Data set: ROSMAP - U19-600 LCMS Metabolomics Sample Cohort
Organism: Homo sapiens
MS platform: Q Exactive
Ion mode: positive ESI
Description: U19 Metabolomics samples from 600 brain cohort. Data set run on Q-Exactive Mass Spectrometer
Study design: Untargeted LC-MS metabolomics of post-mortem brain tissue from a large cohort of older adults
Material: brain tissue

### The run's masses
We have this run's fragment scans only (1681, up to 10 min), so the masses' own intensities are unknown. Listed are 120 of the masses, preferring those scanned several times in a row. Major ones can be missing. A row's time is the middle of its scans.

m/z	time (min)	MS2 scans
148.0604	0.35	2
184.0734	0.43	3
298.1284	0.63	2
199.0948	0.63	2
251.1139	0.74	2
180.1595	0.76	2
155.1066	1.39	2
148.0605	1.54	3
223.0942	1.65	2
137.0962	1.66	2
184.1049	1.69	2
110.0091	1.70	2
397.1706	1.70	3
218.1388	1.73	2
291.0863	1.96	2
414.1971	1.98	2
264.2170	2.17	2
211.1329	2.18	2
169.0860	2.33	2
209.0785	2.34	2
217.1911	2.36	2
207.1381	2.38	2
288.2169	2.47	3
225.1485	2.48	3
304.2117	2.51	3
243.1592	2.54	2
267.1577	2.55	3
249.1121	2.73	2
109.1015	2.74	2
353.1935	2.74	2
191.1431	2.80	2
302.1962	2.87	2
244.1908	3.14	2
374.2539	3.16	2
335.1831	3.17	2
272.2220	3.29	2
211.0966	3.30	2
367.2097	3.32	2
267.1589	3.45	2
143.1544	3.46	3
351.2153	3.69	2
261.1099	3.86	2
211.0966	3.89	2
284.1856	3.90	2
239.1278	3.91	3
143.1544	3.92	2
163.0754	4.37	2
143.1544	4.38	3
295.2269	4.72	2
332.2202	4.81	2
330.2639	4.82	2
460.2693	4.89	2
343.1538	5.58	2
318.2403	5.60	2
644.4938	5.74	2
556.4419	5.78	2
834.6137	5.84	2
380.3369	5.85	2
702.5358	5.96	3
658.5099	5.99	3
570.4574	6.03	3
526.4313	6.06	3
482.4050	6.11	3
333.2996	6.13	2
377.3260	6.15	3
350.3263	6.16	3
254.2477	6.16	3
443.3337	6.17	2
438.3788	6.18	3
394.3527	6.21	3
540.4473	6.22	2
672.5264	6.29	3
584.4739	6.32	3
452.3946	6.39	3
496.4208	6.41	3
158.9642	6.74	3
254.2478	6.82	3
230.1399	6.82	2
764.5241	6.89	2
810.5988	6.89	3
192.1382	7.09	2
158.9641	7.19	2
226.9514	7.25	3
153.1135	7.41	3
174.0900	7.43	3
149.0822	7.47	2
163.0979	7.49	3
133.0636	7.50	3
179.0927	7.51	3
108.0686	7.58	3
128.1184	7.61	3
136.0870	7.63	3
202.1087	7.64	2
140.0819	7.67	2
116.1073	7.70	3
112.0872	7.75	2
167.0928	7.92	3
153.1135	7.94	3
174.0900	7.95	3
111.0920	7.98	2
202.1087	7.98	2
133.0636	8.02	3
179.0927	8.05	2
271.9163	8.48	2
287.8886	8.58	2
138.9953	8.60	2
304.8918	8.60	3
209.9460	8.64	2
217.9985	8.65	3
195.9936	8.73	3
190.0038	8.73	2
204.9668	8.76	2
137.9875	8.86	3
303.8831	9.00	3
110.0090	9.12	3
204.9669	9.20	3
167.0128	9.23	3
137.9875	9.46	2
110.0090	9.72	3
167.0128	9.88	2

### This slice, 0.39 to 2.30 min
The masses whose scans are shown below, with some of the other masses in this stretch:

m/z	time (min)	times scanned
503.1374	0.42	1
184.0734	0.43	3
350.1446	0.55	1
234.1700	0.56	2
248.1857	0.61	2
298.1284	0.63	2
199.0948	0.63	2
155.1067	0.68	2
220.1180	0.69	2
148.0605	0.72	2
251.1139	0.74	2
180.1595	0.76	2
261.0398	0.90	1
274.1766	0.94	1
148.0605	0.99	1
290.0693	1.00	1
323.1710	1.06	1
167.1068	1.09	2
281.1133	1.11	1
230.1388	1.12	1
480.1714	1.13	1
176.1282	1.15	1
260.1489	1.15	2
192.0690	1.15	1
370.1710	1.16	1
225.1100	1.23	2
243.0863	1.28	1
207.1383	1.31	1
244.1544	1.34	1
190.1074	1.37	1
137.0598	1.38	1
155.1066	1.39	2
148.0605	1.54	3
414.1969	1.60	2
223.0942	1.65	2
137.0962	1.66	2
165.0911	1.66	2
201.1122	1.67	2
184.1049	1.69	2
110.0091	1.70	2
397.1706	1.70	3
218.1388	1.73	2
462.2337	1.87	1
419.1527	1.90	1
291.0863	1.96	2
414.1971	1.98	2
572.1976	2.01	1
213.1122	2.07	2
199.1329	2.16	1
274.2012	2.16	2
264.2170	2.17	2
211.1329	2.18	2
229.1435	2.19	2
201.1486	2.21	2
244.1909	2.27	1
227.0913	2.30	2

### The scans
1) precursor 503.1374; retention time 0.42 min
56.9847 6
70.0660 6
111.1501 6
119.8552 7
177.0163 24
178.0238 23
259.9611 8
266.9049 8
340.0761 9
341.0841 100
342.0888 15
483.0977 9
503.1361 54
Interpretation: Likely formula C19H28O14 ([M+Na]+, ion C19H28NaO14+).

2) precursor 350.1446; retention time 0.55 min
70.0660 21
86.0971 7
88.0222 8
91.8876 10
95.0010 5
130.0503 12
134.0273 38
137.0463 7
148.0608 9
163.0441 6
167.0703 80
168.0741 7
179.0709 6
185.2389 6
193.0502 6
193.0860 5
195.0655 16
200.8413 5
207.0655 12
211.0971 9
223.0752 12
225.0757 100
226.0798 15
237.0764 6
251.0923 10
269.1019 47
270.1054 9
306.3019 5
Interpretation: Tentative composition C14H24NO9+. Estimated probability 0.66.
Assigned peaks: m/z 269.1019 C13H17O6+; m/z 251.0923 C13H15O5+; m/z 237.0764 C12H13O5+; m/z 225.0757 C11H13O5+; m/z 211.0971 C11H15O4+; m/z 207.0655 C11H11O4+; m/z 193.0860 C11H13O3+; m/z 179.0709 C10H11O3+; m/z 167.0703 C9H11O3+; m/z 148.0608 C5H10NO4+; m/z 130.0503 C5H8NO3+; m/z 86.0971 C5H12N+; m/z 70.0660 C4H8N+

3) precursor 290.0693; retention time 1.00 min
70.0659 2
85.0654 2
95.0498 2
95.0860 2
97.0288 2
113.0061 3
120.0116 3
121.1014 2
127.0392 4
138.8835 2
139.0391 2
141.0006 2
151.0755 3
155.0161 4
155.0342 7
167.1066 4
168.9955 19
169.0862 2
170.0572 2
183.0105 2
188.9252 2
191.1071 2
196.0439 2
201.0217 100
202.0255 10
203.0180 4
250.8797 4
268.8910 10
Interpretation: Ion formula C11H16NO6S+; adduct and structure open. Estimated probability 0.99. Class: Carboxylic acids and derivatives.
Assigned peaks: m/z 201.0217 C8H9O4S+; m/z 168.9955 C7H5O3S+; m/z 167.1066 C10H15O2+; m/z 155.0342 C7H7O4+

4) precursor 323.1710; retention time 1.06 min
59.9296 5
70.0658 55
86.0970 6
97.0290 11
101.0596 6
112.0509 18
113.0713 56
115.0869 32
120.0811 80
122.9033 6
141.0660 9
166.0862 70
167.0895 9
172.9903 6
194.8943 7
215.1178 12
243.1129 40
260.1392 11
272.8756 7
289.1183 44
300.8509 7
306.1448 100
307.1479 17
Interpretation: Likely formula C15H22N4O4 ([M+H]+, ion C15H23N4O4+). Estimated probability 0.96. Class: Carboxylic acids and derivatives.
Chance of each structure for C15H22N4O4 [M+H]+: NC(=O)NCCCC(N)C(=O)NC(Cc1ccccc1)C(=O)O (in silico): 21%; other: 79%
Assigned peaks: m/z 306.1448 C15H20N3O4+; m/z 260.1392 C14H18N3O2+; m/z 243.1129 C14H15N2O2+; m/z 215.1178 C13H15N2O+; m/z 166.0862 C9H12NO2+; m/z 141.0660 C6H9N2O2+; m/z 120.0811 C8H10N+; m/z 115.0869 C5H11N2O+; m/z 113.0713 C5H9N2O+; m/z 112.0509 C4H6N3O+; m/z 101.0596 C5H9O2+; m/z 97.0290 C5H5O2+; m/z 86.0970 C5H12N+; m/z 70.0658 C4H8N+

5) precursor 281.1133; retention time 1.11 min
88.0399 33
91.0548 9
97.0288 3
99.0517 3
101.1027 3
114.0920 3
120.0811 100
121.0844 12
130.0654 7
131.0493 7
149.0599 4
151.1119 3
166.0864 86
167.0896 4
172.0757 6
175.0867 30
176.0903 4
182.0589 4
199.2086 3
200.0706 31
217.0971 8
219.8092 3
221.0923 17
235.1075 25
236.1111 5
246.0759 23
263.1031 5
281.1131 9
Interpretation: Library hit: Asp-Phe; C13H16N2O5; [M+H]+; NC(CC(=O)O)C(=O)NC(Cc1ccccc1)C(=O)O. A positional isomer or stereoisomer could give the same spectrum. Belongs to Carboxylic acids and derivatives.
Assigned peaks: m/z 281.1131 C13H17N2O5+ (precursor); m/z 263.1031 C13H15N2O4+; m/z 246.0759 C13H12NO4+; m/z 235.1075 C12H15N2O3+; m/z 221.0923 C11H13N2O3+; m/z 217.0971 C12H13N2O2+; m/z 200.0706 C12H10NO2+; m/z 175.0867 C10H11N2O+; m/z 172.0757 C11H10NO+; m/z 166.0864 C9H12NO2+; m/z 149.0599 C9H9O2+; m/z 131.0493 C9H7O+; m/z 130.0654 C9H8N+; m/z 120.0811 C8H10N+ phenylalanine immonium; m/z 91.0548 C7H7+ benzyl/tropylium; m/z 88.0399 C3H6NO2+

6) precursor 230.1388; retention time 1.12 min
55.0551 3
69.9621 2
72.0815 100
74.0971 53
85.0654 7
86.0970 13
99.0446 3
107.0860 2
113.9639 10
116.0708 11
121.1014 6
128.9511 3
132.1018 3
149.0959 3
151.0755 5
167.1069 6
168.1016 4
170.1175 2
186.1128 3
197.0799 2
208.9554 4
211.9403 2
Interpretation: Likely formula C11H19NO4 ([M+H]+, ion C11H20NO4+). Estimated probability 0.90. Class: Carboxylic acids and derivatives.
Assigned peaks: m/z 167.1069 C10H15O2+; m/z 151.0755 C9H11O2+; m/z 121.1014 C9H13+; m/z 116.0708 C5H10NO2+; m/z 86.0970 C5H12N+; m/z 85.0654 C5H9O+; m/z 74.0971 C4H12N+; m/z 72.0815 C4H10N+

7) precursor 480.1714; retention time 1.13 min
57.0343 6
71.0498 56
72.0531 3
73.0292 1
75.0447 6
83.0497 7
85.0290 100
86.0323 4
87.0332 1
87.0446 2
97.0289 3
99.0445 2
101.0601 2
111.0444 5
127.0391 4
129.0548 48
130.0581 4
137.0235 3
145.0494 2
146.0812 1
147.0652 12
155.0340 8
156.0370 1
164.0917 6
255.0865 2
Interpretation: Likely formula C19H26O13 ([M+NH4]+, ion C19H30NO13+). Estimated probability 1.00. Class: Organooxygen compounds.
Assigned peaks: m/z 164.0917 C6H14NO4+; m/z 155.0340 C7H7O4+; m/z 147.0652 C6H11O4+; m/z 129.0548 C6H9O3+; m/z 111.0444 C6H7O2+; m/z 85.0290 C4H5O2+; m/z 83.0497 C5H7O+; m/z 75.0447 C3H7O2+; m/z 71.0498 C4H7O+; m/z 57.0343 C3H5O+

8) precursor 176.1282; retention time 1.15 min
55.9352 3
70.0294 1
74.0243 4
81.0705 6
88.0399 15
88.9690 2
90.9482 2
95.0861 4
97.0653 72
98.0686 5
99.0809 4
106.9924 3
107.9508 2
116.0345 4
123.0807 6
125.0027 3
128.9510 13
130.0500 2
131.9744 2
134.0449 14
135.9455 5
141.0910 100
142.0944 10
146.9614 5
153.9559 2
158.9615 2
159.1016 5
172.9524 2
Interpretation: Likely formula C8H14O3 ([M+NH4]+, ion C8H18NO3+). Estimated probability 0.95.
Chance of each structure for C8H14O3 [M+NH4]+: 5-ethyl-5-[(1R)-1-hydroxyethyl]oxolan-2-one, CCC1(C(C)O)CCC(=O)O1: 5%; 4-ethyl-5-oxohexanoic acid, CCC(CCC(=O)O)C(C)=O: 5%; 6-(1-hydroxyethyl)-5-methyloxan-2-one, CC(O)C1OC(=O)CCC1C: 4%; other: 86%
Assigned peaks: m/z 159.1016 C8H15O3+; m/z 141.0910 C8H13O2+; m/z 123.0807 C8H11O+; m/z 99.0809 C6H11O+; m/z 97.0653 C6H9O+; m/z 81.0705 C6H9+

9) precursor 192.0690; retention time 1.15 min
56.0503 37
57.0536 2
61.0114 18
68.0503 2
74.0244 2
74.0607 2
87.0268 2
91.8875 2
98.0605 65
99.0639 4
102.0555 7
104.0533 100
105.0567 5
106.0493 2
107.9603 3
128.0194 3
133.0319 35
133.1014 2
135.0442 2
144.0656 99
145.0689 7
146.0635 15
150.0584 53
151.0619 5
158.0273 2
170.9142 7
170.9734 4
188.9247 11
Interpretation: Neutral formula C7H13NO3S ([M+H]+); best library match N-acetyl-dl-methionine, SMILES CSCCC(NC(C)=O)C(=O)O. Could also be CCCC(=O)NC(CS)C(=O)O. Class: Organic acids and derivatives / Carboxylic acids and derivatives.
Assigned peaks: m/z 150.0584 C5H12NO2S+; m/z 146.0635 C6H12NOS+; m/z 144.0656 C6H10NO3+; m/z 133.0319 C5H9O2S+; m/z 104.0533 C4H10NS+; m/z 102.0555 C4H8NO2+; m/z 98.0605 C5H8NO+; m/z 74.0244 C2H4NO2+; m/z 61.0114 C2H5S+; m/z 56.0503 C3H6N+

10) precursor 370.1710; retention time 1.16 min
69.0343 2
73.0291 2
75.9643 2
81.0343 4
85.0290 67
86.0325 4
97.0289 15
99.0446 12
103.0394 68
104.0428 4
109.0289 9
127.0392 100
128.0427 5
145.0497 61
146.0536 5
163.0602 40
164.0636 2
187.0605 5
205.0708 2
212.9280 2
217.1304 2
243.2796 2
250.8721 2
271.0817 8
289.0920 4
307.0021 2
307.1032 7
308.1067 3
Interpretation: Likely formula C14H24O10 ([M+NH4]+, ion C14H28NO10+). Estimated probability 1.00. Class: Saccharolipids.
Chance of each structure for C14H24O10 [M+NH4]+: CCOC1OC(COC(=O)CC(C)(O)CC(=O)O)C(O)C(O)C1O: 23%; CCOC1OC(CO)C(OC(=O)CC(C)(O)CC(=O)O)C(O)C1O: 7%; other: 70%
Assigned peaks: m/z 307.1032 C12H19O9+; m/z 271.0817 C12H15O7+; m/z 187.0605 C8H11O5+; m/z 163.0602 C6H11O5+; m/z 145.0497 C6H9O4+; m/z 127.0392 C6H7O3+; m/z 109.0289 C6H5O2+; m/z 103.0394 C4H7O3+; m/z 99.0446 C5H7O2+; m/z 97.0289 C5H5O2+; m/z 85.0290 C4H5O2+; m/z 81.0343 C5H5O+

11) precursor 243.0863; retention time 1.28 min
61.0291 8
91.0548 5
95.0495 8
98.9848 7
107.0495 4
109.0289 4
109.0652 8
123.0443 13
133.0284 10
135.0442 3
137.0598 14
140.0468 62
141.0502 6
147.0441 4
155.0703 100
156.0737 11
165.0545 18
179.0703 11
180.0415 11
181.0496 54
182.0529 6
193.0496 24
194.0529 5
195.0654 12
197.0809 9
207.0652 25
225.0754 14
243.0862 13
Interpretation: Likely formula C11H14O6 ([M+H]+, ion C11H15O6+). Estimated probability 0.98. Class: Organooxygen compounds.
Chance of each structure for C11H14O6 [M+H]+: 2,3-dihydroxy-1-(4-hydroxy-3,5-dimethoxyphenyl)propan-1-one, COc1cc(C(=O)C(O)CO)cc(OC)c1O: 48%; methyl 2-hydroxy-2-(4-hydroxy-3,5-dimethoxyphenyl)acetate, COC(=O)C(O)c1cc(OC)c(O)c(OC)c1: 4%; other: 48%
Assigned peaks: m/z 243.0862 C11H15O6+ (precursor); m/z 225.0754 C11H13O5+; m/z 207.0652 C11H11O4+; m/z 197.0809 C10H13O4+; m/z 195.0654 C10H11O4+; m/z 193.0496 C10H9O4+; m/z 181.0496 C9H9O4+; m/z 180.0415 C9H8O4+•; m/z 179.0703 C10H11O3+; m/z 165.0545 C9H9O3+; m/z 155.0703 C8H11O3+; m/z 140.0468 C7H8O3+•; m/z 137.0598 C8H9O2+; m/z 133.0284 C8H5O2+; m/z 123.0443 C7H7O2+; m/z 109.0652 C7H9O+; m/z 109.0289 C6H5O2+; m/z 95.0495 C6H7O+; m/z 91.0548 C7H7+; m/z 61.0291 C2H5O2+

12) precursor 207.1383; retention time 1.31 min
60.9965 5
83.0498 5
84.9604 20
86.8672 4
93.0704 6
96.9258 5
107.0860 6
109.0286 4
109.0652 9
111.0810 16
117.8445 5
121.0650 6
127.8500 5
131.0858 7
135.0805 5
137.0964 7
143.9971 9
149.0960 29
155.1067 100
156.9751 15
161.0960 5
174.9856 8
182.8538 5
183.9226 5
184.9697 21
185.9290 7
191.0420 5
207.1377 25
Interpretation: Tentative composition C13H19O2+. Estimated probability 0.64.
Assigned peaks: m/z 207.1377 C13H19O2+ (precursor); m/z 161.0960 C11H13O+; m/z 155.1067 C9H15O2+; m/z 149.0960 C10H13O+; m/z 137.0964 C9H13O+; m/z 135.0805 C9H11O+; m/z 131.0858 C10H11+; m/z 121.0650 C8H9O+; m/z 111.0810 C7H11O+; m/z 109.0652 C7H9O+; m/z 109.0286 C6H5O2+; m/z 107.0860 C8H11+; m/z 93.0704 C7H9+; m/z 83.0498 C5H7O+

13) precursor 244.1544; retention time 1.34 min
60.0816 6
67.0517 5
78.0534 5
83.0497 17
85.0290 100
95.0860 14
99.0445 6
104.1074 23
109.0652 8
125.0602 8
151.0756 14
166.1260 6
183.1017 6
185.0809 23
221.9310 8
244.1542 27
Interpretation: Fragments are those of a acylcarnitine. Mass fits CAR 5:1, C12H21NO4, as [M+H]+. Double-bond position and branching are not determined.
Assigned peaks: m/z 244.1542 C12H22NO4+ (precursor); m/z 185.0809 C9H13O4+; m/z 183.1017 C10H15O3+; m/z 151.0756 C9H11O2+; m/z 125.0602 C7H9O2+; m/z 109.0652 C7H9O+; m/z 104.1074 C5H14NO+; m/z 99.0445 C5H7O2+; m/z 95.0860 C7H11+; m/z 85.0290 C4H5O2+; m/z 83.0497 C5H7O+; m/z 60.0816 C3H10N+

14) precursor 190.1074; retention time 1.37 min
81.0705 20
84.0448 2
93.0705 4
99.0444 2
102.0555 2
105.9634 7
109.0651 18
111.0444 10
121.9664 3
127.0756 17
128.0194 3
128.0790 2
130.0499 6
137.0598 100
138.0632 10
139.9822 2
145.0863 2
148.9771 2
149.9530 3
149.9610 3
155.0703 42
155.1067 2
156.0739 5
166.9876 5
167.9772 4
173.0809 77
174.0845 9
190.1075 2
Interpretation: Ion formula C8H16NO4+; adduct and structure open. Estimated probability 1.00.
Assigned peaks: m/z 190.1075 C8H16NO4+ (precursor); m/z 173.0809 C8H13O4+; m/z 155.0703 C8H11O3+; m/z 137.0598 C8H9O2+; m/z 127.0756 C7H11O2+; m/z 111.0444 C6H7O2+; m/z 109.0651 C7H9O+; m/z 93.0705 C7H9+; m/z 81.0705 C6H9+

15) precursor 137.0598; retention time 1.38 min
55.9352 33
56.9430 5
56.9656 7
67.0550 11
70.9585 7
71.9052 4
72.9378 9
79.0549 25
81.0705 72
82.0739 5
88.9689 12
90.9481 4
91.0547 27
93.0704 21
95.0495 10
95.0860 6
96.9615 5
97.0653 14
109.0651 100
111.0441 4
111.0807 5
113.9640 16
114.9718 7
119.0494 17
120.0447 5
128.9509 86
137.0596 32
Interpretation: Ion formula C8H9O2+; adduct and structure open. Estimated probability 1.00.
Assigned peaks: m/z 137.0596 C8H9O2+ (precursor); m/z 119.0494 C8H7O+; m/z 111.0441 C6H7O2+; m/z 109.0651 C7H9O+; m/z 95.0495 C6H7O+; m/z 93.0704 C7H9+; m/z 91.0547 C7H7+; m/z 81.0705 C6H9+; m/z 79.0549 C6H7+; m/z 67.0550 C5H7+

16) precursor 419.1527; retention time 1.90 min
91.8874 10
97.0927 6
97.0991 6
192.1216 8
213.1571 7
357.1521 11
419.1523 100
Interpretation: Ion formula C16H28NaO11+; adduct and structure open. This ion alone may not settle the call.

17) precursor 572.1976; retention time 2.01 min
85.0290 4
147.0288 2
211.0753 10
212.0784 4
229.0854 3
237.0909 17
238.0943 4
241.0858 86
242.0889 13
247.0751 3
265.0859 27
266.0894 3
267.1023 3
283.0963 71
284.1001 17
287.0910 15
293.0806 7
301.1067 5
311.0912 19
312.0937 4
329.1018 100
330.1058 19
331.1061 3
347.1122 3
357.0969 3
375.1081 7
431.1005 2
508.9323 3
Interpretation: Likely formula C25H30O14 ([M+NH4]+, ion C25H34NO14+).

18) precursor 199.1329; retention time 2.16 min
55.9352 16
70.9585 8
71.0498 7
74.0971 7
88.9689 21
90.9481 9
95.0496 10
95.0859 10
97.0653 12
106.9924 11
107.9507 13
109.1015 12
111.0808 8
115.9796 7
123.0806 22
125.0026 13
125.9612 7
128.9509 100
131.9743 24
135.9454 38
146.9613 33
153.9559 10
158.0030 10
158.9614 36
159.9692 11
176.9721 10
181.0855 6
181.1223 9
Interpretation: Ion formula C11H19O3+; adduct and structure open. This ion alone may not settle the call. Some main peaks are unassigned, so the spectrum may be mixed.

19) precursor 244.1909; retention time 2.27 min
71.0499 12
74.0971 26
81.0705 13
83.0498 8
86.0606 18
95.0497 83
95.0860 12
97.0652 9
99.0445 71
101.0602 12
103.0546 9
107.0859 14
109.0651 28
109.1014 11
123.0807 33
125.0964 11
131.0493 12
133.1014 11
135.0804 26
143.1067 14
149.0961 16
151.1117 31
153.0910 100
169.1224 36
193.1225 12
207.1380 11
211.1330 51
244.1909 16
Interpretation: Likely formula C13H25NO3 ([M+H]+, ion C13H26NO3+). Estimated probability 0.89.
Assigned peaks: m/z 244.1909 C13H26NO3+ (precursor); m/z 169.1224 C10H17O2+; m/z 151.1117 C10H15O+; m/z 149.0961 C10H13O+; m/z 143.1067 C8H15O2+; m/z 133.1014 C10H13+; m/z 125.0964 C8H13O+; m/z 123.0807 C8H11O+; m/z 109.1014 C8H13+; m/z 109.0651 C7H9O+; m/z 107.0859 C8H11+; m/z 103.0546 C8H7+; m/z 101.0602 C5H9O2+; m/z 99.0445 C5H7O2+; m/z 97.0652 C6H9O+; m/z 95.0860 C7H11+; m/z 95.0497 C6H7O+; m/z 86.0606 C4H8NO+; m/z 83.0498 C5H7O+; m/z 81.0705 C6H9+; m/z 74.0971 C4H12N+; m/z 71.0499 C4H7O+

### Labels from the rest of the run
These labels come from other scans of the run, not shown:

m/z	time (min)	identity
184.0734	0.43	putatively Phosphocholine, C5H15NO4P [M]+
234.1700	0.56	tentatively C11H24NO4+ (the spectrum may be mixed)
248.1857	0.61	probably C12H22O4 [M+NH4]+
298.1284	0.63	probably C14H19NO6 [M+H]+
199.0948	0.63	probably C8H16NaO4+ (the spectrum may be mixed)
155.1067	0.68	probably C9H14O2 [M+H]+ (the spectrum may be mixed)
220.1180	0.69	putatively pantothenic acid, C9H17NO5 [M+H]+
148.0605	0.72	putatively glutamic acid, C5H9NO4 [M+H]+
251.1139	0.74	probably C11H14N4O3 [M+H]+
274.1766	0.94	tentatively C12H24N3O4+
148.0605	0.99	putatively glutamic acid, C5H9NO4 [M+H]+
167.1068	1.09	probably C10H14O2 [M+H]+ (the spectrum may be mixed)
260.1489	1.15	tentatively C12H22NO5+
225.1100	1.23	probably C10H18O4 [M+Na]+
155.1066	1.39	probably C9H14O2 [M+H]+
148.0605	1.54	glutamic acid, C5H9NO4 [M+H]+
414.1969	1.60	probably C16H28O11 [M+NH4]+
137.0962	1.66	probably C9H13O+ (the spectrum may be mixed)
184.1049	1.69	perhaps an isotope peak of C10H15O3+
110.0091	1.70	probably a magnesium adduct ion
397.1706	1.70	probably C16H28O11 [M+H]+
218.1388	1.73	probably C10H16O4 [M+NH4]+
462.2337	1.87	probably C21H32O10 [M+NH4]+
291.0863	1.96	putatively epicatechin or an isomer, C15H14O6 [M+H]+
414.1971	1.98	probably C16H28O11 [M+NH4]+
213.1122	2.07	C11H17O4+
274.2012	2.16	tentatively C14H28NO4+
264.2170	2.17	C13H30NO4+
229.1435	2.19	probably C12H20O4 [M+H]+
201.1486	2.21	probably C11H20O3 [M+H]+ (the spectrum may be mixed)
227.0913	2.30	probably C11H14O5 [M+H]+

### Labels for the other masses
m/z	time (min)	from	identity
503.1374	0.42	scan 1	probably C19H28O14 [M+Na]+
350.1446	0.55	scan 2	tentatively C14H24NO9+
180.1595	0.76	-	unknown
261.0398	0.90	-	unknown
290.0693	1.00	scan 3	C11H16NO6S+
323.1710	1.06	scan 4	probably C15H22N4O4 [M+H]+
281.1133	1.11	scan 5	putatively Asp-Phe, C13H16N2O5 [M+H]+
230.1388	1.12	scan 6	probably C11H19NO4 [M+H]+
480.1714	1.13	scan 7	probably C19H26O13 [M+NH4]+
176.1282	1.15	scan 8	probably C8H14O3 [M+NH4]+
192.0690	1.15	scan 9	putatively N-acetyl-dl-methionine or an isomer, C7H13NO3S [M+H]+
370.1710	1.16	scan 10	probably C14H24O10 [M+NH4]+
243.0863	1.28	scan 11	probably C11H14O6 [M+H]+
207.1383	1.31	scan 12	tentatively C13H19O2+
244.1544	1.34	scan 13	CAR 5:1, C12H21NO4 [M+H]+
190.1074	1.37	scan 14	C8H16NO4+
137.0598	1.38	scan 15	C8H9O2+
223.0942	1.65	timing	probably [M+Na]+ of the molecule that gives 218.1388 (C10H16O4)
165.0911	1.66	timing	probably [M+H-2H2O]+ of the molecule that gives 218.1388 (C10H16O4)
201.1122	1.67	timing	probably [M+H]+ of the molecule that gives 218.1388 (C10H16O4)
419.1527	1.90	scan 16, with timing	probably [M+Na]+ of the molecule that gives 414.1971 (C16H28O11)
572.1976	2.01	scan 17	probably C25H30O14 [M+NH4]+
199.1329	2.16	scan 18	probably C11H19O3+ (the spectrum may be mixed)
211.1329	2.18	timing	probably [M+H-H2O]+ of the molecule that gives 229.1435 (C12H20O4)
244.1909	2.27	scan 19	probably C13H25NO3 [M+H]+

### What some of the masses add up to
- At 1.73 min, 4 masses probably come from one molecule, C10H16O4: 218.1388 [M+NH4]+, 201.1122 [M+H]+, 223.0942 [M+Na]+ and 165.0911 [M+H-2H2O]+.
- At 1.98 min, 2 masses probably come from one molecule, C16H28O11: 414.1971 [M+NH4]+ and 419.1527 [M+Na]+.
- At 2.19 min, 2 masses probably come from one molecule, C12H20O4: 229.1435 [M+H]+ and 211.1329 [M+H-H2O]+.